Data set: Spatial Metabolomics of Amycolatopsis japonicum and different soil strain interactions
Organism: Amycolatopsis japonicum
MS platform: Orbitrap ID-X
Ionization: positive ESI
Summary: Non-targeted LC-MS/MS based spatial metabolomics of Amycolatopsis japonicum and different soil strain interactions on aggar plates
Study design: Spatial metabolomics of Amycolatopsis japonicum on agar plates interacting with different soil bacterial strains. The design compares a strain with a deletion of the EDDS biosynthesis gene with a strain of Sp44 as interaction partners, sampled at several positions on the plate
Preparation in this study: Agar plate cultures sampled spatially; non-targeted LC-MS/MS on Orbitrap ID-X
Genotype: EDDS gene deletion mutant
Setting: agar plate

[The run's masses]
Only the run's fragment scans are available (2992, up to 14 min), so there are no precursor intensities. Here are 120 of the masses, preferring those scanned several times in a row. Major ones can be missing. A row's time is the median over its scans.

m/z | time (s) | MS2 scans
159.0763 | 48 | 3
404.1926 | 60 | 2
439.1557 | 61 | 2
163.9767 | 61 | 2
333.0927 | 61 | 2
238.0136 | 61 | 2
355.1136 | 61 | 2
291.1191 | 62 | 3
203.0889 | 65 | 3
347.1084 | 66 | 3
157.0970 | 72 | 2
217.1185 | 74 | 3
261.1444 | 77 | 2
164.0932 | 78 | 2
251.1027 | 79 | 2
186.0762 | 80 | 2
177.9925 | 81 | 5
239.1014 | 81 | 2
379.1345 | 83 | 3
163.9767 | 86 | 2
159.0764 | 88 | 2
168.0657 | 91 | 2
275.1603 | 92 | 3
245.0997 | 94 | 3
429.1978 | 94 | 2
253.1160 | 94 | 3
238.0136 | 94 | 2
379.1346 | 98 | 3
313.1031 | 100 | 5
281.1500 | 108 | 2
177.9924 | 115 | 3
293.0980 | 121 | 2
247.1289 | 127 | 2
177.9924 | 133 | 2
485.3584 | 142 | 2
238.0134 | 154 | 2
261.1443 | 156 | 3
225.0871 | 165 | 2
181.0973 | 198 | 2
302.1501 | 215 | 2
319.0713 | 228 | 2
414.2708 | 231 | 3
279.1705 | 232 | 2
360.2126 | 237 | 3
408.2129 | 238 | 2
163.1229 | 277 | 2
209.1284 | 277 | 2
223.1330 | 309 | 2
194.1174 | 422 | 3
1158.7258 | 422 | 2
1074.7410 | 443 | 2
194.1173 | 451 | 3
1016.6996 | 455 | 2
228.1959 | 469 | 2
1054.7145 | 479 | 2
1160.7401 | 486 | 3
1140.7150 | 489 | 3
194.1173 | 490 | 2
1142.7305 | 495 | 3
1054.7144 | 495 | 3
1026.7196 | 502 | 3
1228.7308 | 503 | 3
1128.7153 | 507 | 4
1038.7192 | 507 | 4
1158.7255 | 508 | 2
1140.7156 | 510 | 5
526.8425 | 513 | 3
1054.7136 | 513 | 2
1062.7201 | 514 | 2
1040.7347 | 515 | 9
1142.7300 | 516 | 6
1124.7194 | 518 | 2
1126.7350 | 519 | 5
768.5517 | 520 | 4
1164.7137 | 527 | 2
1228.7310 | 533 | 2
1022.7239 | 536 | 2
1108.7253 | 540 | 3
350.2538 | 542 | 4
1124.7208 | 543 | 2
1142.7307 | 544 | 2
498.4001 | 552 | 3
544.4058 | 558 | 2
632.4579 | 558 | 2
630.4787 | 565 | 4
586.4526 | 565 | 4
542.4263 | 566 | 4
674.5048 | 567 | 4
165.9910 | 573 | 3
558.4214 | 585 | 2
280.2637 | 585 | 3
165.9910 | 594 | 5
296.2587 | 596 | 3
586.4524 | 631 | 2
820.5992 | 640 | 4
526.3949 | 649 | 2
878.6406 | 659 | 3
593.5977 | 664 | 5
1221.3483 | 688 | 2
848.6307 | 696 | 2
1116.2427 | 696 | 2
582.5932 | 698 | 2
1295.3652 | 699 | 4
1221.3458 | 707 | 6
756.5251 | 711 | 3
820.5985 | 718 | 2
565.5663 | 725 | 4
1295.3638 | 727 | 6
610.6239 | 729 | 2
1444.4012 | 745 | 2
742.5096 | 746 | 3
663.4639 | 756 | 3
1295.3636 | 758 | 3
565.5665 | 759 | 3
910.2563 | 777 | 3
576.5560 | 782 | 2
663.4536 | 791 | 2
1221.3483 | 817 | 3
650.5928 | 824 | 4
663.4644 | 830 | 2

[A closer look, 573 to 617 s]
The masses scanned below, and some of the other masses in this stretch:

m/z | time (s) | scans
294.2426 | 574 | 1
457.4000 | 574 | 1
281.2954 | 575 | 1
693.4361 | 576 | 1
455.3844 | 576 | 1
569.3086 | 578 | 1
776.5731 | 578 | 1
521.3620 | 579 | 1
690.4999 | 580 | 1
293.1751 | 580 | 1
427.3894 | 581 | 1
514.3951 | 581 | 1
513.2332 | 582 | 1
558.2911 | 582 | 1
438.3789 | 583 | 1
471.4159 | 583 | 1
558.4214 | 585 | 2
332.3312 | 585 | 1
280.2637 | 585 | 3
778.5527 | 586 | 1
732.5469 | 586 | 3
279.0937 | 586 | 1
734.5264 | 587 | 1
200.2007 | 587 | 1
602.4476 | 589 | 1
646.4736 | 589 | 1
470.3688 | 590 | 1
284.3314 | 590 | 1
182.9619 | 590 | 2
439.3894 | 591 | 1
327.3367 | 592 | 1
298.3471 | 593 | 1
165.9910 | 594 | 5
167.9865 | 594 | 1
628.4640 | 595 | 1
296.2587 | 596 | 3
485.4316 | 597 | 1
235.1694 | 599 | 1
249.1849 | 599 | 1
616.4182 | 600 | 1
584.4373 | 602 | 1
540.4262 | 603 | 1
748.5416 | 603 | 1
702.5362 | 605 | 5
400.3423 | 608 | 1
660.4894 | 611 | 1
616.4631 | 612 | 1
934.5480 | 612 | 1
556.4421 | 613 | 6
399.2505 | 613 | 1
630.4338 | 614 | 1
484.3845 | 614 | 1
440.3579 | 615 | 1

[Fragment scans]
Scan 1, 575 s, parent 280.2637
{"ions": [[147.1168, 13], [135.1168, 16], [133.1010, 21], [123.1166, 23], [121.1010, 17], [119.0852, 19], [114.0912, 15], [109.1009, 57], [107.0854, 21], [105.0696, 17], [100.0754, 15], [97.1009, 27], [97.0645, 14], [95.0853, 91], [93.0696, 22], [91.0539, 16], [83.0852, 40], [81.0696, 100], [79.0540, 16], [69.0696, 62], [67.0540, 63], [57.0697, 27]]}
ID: Ion formula C18H34NO+; adduct and structure open. Likely class: Fatty Acyls.
Peak assignments:
- 147.1168: C11H15+
- 135.1168: C10H15+
- 133.1010: C10H13+
- 123.1166: C9H15+
- 121.1010: C9H13+
- 119.0852: C9H11+
- 114.0912: C6H12NO+
- 109.1009: C8H13+
- 107.0854: C8H11+
- 105.0696: C8H9+
- 100.0754: C5H10NO+
- 97.1009: C7H13+
- 97.0645: C6H9O+
- 95.0853: C7H11+
- 93.0696: C7H9+
- 91.0539: C7H7+
- 83.0852: C6H11+
- 81.0696: C6H9+
- 79.0540: C6H7+
- 69.0696: C5H9+
- 67.0540: C5H7+
- 57.0697: C4H9+

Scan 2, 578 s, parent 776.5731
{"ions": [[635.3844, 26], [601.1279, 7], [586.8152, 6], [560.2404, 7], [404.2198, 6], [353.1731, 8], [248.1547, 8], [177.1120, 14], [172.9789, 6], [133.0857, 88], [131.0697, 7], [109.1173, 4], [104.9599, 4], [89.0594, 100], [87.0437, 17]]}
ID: Best ion formula, uncertain: C38H82NO14+.
Peak assignments:
- 353.1731: C22H25O4+
- 177.1120: C8H17O4+
- 133.0857: C6H13O3+
- 131.0697: C6H11O3+
- 89.0594: C4H9O2+
- 87.0437: C4H7O2+
Ranked candidates for C38H78O14 [M+NH4]+:
- 46% CCCCCCCCCCCCOCCOCCOCCOCCOCCOCCOCCOCCOCCOCCOCCOCCOCCO
- 54% none of these

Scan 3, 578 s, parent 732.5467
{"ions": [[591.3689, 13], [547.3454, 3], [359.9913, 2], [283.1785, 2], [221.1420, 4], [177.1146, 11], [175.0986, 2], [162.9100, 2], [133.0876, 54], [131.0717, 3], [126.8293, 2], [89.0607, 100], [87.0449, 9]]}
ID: Ion formula C36H78NO13+; adduct and structure open. This scan alone may not settle the call.

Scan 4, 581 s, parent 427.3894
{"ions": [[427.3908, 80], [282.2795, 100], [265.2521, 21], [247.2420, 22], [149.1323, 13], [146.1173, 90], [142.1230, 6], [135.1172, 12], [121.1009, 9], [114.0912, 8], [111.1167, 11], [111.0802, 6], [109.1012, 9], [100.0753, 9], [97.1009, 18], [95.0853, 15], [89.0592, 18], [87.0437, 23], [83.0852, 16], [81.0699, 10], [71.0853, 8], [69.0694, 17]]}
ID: Best ion formula, uncertain: C25H51N2O3+.
Peak assignments:
- 427.3908: precursor
- 282.2795: C18H36NO+
- 265.2521: C18H33O+
- 149.1323: C11H17+
- 146.1173: C7H16NO2+
- 142.1230: C8H16NO+
- 135.1172: C10H15+
- 121.1009: C9H13+
- 114.0912: C6H12NO+
- 111.1167: C8H15+
- 111.0802: C7H11O+
- 109.1012: C8H13+
- 100.0753: C5H10NO+
- 97.1009: C7H13+
- 95.0853: C7H11+
- 87.0437: C4H7O2+
- 83.0852: C6H11+
- 81.0699: C6H9+
- 71.0853: C5H11+
- 69.0694: C5H9+

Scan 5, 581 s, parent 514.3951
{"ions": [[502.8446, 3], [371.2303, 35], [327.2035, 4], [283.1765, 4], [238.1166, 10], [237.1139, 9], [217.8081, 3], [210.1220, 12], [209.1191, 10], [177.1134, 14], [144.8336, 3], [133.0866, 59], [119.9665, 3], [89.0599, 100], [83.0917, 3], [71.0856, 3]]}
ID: [M+NH4]+ of C25H52O9; best candidate, uncertain: CCCCCCCCCOCCOCCOCCOCCOCCOCCOCCOCCO. Likely class: Organooxygen compounds. This scan alone may not settle the call.
Peak assignments:
- 133.0866: C6H13O3+
- 89.0599: C4H9O2+
Ranked candidates for C25H52O9 [M+NH4]+:
- 59% CCCCCCCCCOCCOCCOCCOCCOCCOCCOCCOCCO
- 41% none of these

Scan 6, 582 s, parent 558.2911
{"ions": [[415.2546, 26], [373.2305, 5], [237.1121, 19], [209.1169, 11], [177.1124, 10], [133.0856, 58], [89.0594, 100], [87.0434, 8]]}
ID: Formula candidates: C27H44NO11+, score 0.88. Assuming C27H44NO11+: assigned product ions: 237.1121 C13H17O4+, 209.1169 C12H17O3+, 177.1124 C8H17O4+, 133.0856 C6H13O3+, 89.0594 C4H9O2+, 87.0434 C4H7O2+.

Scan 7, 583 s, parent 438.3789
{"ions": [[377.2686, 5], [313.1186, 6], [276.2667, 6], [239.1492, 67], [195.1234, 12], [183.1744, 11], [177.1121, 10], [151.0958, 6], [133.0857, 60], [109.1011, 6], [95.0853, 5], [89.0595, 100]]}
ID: Likely formula C23H48O6 ([M+NH4]+, ion C23H52NO6+). Likely class: Organooxygen compounds.
Peak assignments:
- 239.1492: C10H23O6+
- 183.1744: C12H23O+
- 151.0958: C6H15O4+
- 109.1011: C8H13+
- 95.0853: C7H11+
Ranked candidates for C23H48O6 [M+NH4]+:
- 13% 2-[2-[2-[2-(2-tridecoxyethoxy)ethoxy]ethoxy]ethoxy]ethanol, CCCCCCCCCCCCCOCCOCCOCCOCCOCCO
- 8% CCCCCCCCCCCC(C)OCCOCCOCCOCCOCCO (in silico)
- 3% CCCCCCCC(CCCCC)OCCOCCOCCOCCOCCO
- 76% none of these

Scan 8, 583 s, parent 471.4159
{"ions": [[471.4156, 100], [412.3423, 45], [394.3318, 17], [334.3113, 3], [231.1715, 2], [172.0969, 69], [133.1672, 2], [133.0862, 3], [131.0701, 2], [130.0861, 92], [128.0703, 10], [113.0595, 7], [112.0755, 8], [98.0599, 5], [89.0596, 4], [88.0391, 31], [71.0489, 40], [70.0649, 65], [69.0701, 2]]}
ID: Losses from the precursor: C3H9N to 412.3423. Formula candidates: C27H55N2O4+, score 0.64. The first would be C27H54N2O4 as [M+H]+. Assuming C27H55N2O4+: peaks explained: 412.3423 C24H46NO4+, 394.3318 C24H44NO3+, 172.0969 C8H14NO3+, 130.0861 C6H12NO2+, 128.0703 C6H10NO2+, 113.0595 C6H9O2+, 112.0755 C6H10NO+, 98.0599 C5H8NO+, 88.0391 C3H6NO2+, 71.0489 C4H7O+, 70.0649 C4H8N+.

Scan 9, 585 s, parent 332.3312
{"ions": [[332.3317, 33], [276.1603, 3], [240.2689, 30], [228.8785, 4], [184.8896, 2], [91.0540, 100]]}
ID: [M]+ of C23H42N; probably Benzyl-dimethyl-tetradecylammonium, CCCCCCCCCCCCCC[N+](C)(C)Cc1ccccc1 or a near isomer. Likely class: Benzene and substituted derivatives.
Peak assignments:
- 332.3317: precursor
- 240.2689: C16H34N+ (C7H8 lost)
- 91.0540: C7H7+

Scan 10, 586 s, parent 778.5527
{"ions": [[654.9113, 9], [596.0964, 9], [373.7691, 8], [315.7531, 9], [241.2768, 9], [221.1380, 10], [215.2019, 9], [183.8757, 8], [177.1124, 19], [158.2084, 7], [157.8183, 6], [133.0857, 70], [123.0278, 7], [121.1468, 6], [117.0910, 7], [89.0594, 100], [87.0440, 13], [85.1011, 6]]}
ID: Likely formula C37H76O15 ([M+NH4]+, ion C37H80NO15+).
Peak assignments:
- 221.1380: C10H21O5+
- 177.1124: C8H17O4+
- 133.0857: C6H13O3+
- 123.0278: C3H7O5+
- 117.0910: C6H13O2+
- 89.0594: C4H9O2+
- 87.0440: C4H7O2+
- 85.1011: C6H13+
Ranked candidates for C37H76O15 [M+NH4]+:
- 38% CCCCCCCCCOCCOCCOCCOCCOCCOCCOCCOCCOCCOCCOCCOCCOCCOCCO
- 62% none of these

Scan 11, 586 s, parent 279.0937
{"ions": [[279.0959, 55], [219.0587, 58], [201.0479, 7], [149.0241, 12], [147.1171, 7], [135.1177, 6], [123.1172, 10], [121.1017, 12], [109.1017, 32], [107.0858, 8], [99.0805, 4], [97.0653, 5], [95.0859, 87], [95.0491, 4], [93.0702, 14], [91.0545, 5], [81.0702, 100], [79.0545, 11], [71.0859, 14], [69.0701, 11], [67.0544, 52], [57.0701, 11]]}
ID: By mass alone: 95.0859 C7H11+, 93.0702 C7H9+, 91.0545 C7H7+, 81.0702 C6H9+, 79.0545 C6H7+, 71.0859 C5H11+, 69.0701 C5H9+, 67.0544 C5H7+, 57.0701 C4H9+.

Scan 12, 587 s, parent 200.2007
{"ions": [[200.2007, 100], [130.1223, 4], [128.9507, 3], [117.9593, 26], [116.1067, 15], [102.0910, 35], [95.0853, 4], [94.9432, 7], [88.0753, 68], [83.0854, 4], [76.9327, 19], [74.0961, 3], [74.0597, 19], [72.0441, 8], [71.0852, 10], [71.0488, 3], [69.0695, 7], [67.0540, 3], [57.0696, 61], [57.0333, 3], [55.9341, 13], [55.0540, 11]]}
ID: [M+H]+ of C12H25NO; probably Dodecanamide, CCCCCCCCCCCC(N)=O or a near isomer. Likely class: Fatty Acyls.
Peak assignments:
- 200.2007: precursor
- 130.1223: C7H16NO+ (C5H10 lost)
- 116.1067: C6H14NO+ (C6H12 lost)
- 102.0910: C5H12NO+ (C7H14 lost)
- 95.0853: C7H11+
- 88.0753: C4H10NO+
- 83.0854: C6H11+
- 74.0961: C4H12N+
- 74.0597: C3H8NO+
- 72.0441: C3H6NO+
- 71.0852: C5H11+
- 71.0488: C4H7O+
- 69.0695: C5H9+
- 67.0540: C5H7+
- 57.0696: C4H9+
- 57.0333: C3H5O+
- 55.0540: C4H7+

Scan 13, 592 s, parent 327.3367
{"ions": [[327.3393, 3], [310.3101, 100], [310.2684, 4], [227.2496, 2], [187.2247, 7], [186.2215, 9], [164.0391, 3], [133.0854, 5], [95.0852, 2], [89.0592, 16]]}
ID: [M+H]+ of C20H42N2O; a weak lead is N-(2-aminoethyl)octadecanamide, CCCCCCCCCCCCCCCCCC(=O)NCCN or something close to it.
Peak assignments:
- 327.3393: precursor
- 310.3101: C20H40NO+ (NH3 lost)
- 186.2215: C12H28N+

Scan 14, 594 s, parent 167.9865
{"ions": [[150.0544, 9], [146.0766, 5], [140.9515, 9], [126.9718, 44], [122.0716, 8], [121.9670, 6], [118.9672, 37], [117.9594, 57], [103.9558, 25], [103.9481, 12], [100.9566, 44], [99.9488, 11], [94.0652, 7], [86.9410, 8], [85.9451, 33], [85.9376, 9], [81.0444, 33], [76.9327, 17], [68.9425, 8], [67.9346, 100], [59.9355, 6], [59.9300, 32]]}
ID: Likely inorganic or metal-containing ion.

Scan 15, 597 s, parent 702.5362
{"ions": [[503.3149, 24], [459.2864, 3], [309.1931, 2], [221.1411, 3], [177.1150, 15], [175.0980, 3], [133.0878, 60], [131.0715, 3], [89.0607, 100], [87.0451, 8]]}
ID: Best ion formula, uncertain: C35H76NO12+.

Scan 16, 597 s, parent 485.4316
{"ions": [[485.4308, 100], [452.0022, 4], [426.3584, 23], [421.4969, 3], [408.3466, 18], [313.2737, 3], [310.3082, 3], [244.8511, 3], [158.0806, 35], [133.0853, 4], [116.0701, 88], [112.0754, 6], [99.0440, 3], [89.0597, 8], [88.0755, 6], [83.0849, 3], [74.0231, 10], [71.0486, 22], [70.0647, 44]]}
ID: Losses from the precursor: C3H9N to 426.3584. Formula candidates: C28H57N2O4+, score 0.90. Assuming C28H57N2O4+: assigned ions: 426.3584 C25H48NO4+, 408.3466 C25H46NO3+, 158.0806 C7H12NO3+, 116.0701 C5H10NO2+, 112.0754 C6H10NO+, 88.0755 C4H10NO+, 74.0231 C2H4NO2+, 71.0486 C4H7O+, 70.0647 C4H8N+.

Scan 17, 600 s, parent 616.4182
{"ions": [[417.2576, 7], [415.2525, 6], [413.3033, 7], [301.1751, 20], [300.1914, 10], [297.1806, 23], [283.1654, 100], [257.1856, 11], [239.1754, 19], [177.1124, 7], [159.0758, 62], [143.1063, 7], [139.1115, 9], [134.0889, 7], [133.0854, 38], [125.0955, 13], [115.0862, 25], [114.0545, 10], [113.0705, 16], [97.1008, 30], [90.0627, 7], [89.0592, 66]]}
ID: By mass alone: 159.0758 C6H11N2O3+, 143.1063 C8H15O2+, 139.1115 C9H15O+, 133.0854 C6H13O3+, 125.0955 C8H13O+, 115.0862 C5H11N2O+, 114.0545 C5H8NO2+, 113.0705 C5H9N2O+, 97.1008 C7H13+, 89.0592 C4H9O2+.

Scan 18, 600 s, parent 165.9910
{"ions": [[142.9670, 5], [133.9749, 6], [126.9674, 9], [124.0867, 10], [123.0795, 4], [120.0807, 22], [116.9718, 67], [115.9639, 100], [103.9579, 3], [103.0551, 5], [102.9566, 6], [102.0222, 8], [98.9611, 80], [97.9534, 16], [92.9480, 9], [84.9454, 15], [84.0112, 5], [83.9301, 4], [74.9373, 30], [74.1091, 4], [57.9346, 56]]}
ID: Likely inorganic or metal-containing ion.

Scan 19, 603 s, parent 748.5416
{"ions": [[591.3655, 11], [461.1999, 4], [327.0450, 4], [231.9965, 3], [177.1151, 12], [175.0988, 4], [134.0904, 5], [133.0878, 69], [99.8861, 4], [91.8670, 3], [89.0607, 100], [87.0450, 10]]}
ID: Best ion formula, uncertain: C36H78NO14+.

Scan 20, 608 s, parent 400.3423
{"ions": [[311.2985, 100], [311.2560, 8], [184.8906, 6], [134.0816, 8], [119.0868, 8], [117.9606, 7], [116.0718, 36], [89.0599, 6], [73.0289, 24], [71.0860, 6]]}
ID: By mass alone: 89.0599 C4H9O2+, 71.0860 C5H11+.

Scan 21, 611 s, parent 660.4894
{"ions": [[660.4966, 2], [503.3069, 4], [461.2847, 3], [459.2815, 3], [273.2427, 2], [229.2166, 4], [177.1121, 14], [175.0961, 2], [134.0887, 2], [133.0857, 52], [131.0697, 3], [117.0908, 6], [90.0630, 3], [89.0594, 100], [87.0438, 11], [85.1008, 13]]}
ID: [M+NH4]+ of C32H66O12; a weak lead is CCCCCCCCCCOCCOCCOCCOCCOCCOCCOCCOCCOCCOCCOCCO or something close to it. Likely class: Organooxygen compounds.
Peak assignments:
- 503.3069: C22H47O12+
- 229.2166: C14H29O2+
- 177.1121: C8H17O4+
- 133.0857: C6H13O3+
- 117.0908: C6H13O2+
- 89.0594: C4H9O2+
- 87.0438: C4H7O2+
- 85.1008: C6H13+

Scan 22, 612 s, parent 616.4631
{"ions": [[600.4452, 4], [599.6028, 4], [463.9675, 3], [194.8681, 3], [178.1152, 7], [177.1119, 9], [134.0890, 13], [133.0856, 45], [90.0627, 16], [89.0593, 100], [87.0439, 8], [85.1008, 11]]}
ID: [M+NH4]+ of C30H62O11; a weak lead is CCCCCCCCCCOCCOCCOCCOCCOCCOCCOCCOCCOCCOCCO or something close to it. Likely class: Organooxygen compounds.
Peak assignments:
- 177.1119: C8H17O4+
- 133.0856: C6H13O3+
- 89.0593: C4H9O2+
- 87.0439: C4H7O2+
- 85.1008: C6H13+

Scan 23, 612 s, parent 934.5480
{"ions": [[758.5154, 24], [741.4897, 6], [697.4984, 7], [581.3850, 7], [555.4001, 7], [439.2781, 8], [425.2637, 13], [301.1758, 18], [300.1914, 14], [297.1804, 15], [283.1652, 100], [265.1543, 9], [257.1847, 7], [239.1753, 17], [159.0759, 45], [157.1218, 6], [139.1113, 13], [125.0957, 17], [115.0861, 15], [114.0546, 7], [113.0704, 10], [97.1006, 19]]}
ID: Losses from the precursor: C6H8O6 to 758.5154. By mass alone: 159.0759 C6H11N2O3+, 157.1218 C9H17O2+, 139.1113 C9H15O+, 125.0957 C8H13O+, 115.0861 C5H11N2O+, 114.0546 C5H8NO2+, 113.0704 C5H9N2O+, 97.1006 C7H13+.

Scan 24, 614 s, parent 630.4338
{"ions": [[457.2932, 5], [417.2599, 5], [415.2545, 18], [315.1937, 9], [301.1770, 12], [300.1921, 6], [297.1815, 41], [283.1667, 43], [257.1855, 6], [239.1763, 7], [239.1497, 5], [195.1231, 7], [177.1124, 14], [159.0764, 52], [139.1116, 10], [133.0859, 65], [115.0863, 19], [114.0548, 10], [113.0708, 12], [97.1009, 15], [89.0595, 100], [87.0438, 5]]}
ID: By mass alone: 159.0764 C6H11N2O3+, 139.1116 C9H15O+, 133.0859 C6H13O3+, 115.0863 C5H11N2O+, 114.0548 C5H8NO2+, 113.0708 C5H9N2O+, 97.1009 C7H13+, 89.0595 C4H9O2+, 87.0438 C4H7O2+.

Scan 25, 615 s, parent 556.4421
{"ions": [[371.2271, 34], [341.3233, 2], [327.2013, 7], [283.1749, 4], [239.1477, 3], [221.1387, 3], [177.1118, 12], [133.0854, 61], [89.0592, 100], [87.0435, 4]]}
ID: [M+NH4]+ of C28H58O9; probably Octaethylene glycol monododecyl ether, CCCCCCCCCCCCOCCOCCOCCOCCOCCOCCOCCOCCO or a near isomer. Likely class: Organooxygen compounds.
Peak assignments:
- 371.2271: C16H35O9+
- 327.2013: C14H31O8+
- 177.1118: C8H17O4+
- 133.0854: C6H13O3+
- 89.0592: C4H9O2+
- 87.0435: C4H7O2+

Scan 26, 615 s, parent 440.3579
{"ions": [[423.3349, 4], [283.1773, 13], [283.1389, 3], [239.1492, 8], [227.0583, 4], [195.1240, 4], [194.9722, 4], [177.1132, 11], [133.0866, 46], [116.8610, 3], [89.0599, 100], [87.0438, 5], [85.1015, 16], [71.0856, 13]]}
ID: [M+NH4]+ of C22H46O7; a weak lead is CCCCCCCCCCOCCOCCOCCOCCOCCOCCO or something close to it. Likely class: Organooxygen compounds.
Peak assignments:
- 239.1492: C10H23O6+
- 89.0599: C4H9O2+
- 87.0438: C4H7O2+
- 85.1015: C6H13+
- 71.0856: C5H11+

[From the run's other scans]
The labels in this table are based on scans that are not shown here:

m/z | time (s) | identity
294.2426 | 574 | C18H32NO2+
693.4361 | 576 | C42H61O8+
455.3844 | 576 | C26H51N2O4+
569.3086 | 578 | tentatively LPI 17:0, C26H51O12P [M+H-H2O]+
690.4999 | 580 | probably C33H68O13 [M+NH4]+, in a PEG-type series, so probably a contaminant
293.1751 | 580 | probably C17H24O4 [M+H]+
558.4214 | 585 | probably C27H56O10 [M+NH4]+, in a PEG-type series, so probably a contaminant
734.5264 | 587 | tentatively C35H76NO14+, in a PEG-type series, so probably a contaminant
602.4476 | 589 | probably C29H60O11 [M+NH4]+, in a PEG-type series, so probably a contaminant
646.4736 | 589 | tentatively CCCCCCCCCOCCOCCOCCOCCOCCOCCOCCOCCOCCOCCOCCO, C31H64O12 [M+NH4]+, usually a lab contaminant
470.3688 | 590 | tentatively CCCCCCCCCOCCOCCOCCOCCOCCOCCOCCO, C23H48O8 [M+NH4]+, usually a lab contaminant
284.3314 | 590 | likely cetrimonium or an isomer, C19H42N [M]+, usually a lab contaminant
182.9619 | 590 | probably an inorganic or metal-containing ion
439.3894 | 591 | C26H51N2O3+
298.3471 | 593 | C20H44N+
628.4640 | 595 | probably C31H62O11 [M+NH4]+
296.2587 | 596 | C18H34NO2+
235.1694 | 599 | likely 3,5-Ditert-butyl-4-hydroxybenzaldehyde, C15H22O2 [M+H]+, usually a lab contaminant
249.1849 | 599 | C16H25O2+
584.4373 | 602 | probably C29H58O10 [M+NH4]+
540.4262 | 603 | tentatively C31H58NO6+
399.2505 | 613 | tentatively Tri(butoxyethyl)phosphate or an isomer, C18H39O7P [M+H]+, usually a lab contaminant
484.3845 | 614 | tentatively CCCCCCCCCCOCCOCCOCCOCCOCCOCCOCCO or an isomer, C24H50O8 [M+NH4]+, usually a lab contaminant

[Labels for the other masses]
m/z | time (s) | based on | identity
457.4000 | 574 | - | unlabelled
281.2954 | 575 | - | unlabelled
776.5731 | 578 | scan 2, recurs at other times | tentatively C38H82NO14+ (perhaps background, or a peak's tail)
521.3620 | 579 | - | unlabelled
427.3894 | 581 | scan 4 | tentatively C25H51N2O3+
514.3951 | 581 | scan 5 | tentatively CCCCCCCCCOCCOCCOCCOCCOCCOCCOCCOCCO, C25H52O9 [M+NH4]+, usually a lab contaminant
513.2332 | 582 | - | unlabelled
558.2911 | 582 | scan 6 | unlabelled
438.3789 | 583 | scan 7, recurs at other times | probably C23H48O6 [M+NH4]+ (perhaps background, or a peak's tail)
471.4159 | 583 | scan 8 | unlabelled
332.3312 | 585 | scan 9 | likely Benzyl-dimethyl-tetradecylammonium or an isomer, C23H42N [M]+, usually a lab contaminant
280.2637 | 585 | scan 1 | C18H34NO+
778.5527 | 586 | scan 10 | probably C37H76O15 [M+NH4]+, in a PEG-type series, so probably a contaminant
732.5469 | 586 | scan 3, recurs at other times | probably C36H78NO13+ (perhaps background, or a peak's tail)
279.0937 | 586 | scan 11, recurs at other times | unlabelled (perhaps background, or a peak's tail)
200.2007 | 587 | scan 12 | likely Dodecanamide or an isomer, C12H25NO [M+H]+, usually a lab contaminant
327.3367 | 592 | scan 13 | tentatively N-(2-aminoethyl)octadecanamide or an isomer, C20H42N2O [M+H]+, usually a lab contaminant
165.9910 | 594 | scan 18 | probably an inorganic or metal-containing ion
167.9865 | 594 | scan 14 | probably an inorganic or metal-containing ion
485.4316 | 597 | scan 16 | unlabelled
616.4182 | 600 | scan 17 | unlabelled
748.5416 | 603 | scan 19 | tentatively C36H78NO14+
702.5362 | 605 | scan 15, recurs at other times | tentatively C35H76NO12+ (perhaps background, or a peak's tail)
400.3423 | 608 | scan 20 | unlabelled
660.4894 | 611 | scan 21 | tentatively CCCCCCCCCCOCCOCCOCCOCCOCCOCCOCCOCCOCCOCCOCCO or an isomer, C32H66O12 [M+NH4]+, usually a lab contaminant
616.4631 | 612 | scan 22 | tentatively CCCCCCCCCCOCCOCCOCCOCCOCCOCCOCCOCCOCCOCCO or an isomer, C30H62O11 [M+NH4]+, usually a lab contaminant
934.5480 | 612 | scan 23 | unlabelled
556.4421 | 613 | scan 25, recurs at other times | likely Octaethylene glycol monododecyl ether or an isomer, C28H58O9 [M+NH4]+, usually a lab contaminant (perhaps background, or a peak's tail)
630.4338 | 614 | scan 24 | unlabelled
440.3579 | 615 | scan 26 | tentatively CCCCCCCCCCOCCOCCOCCOCCOCCOCCO or an isomer, C22H46O7 [M+NH4]+, usually a lab contaminant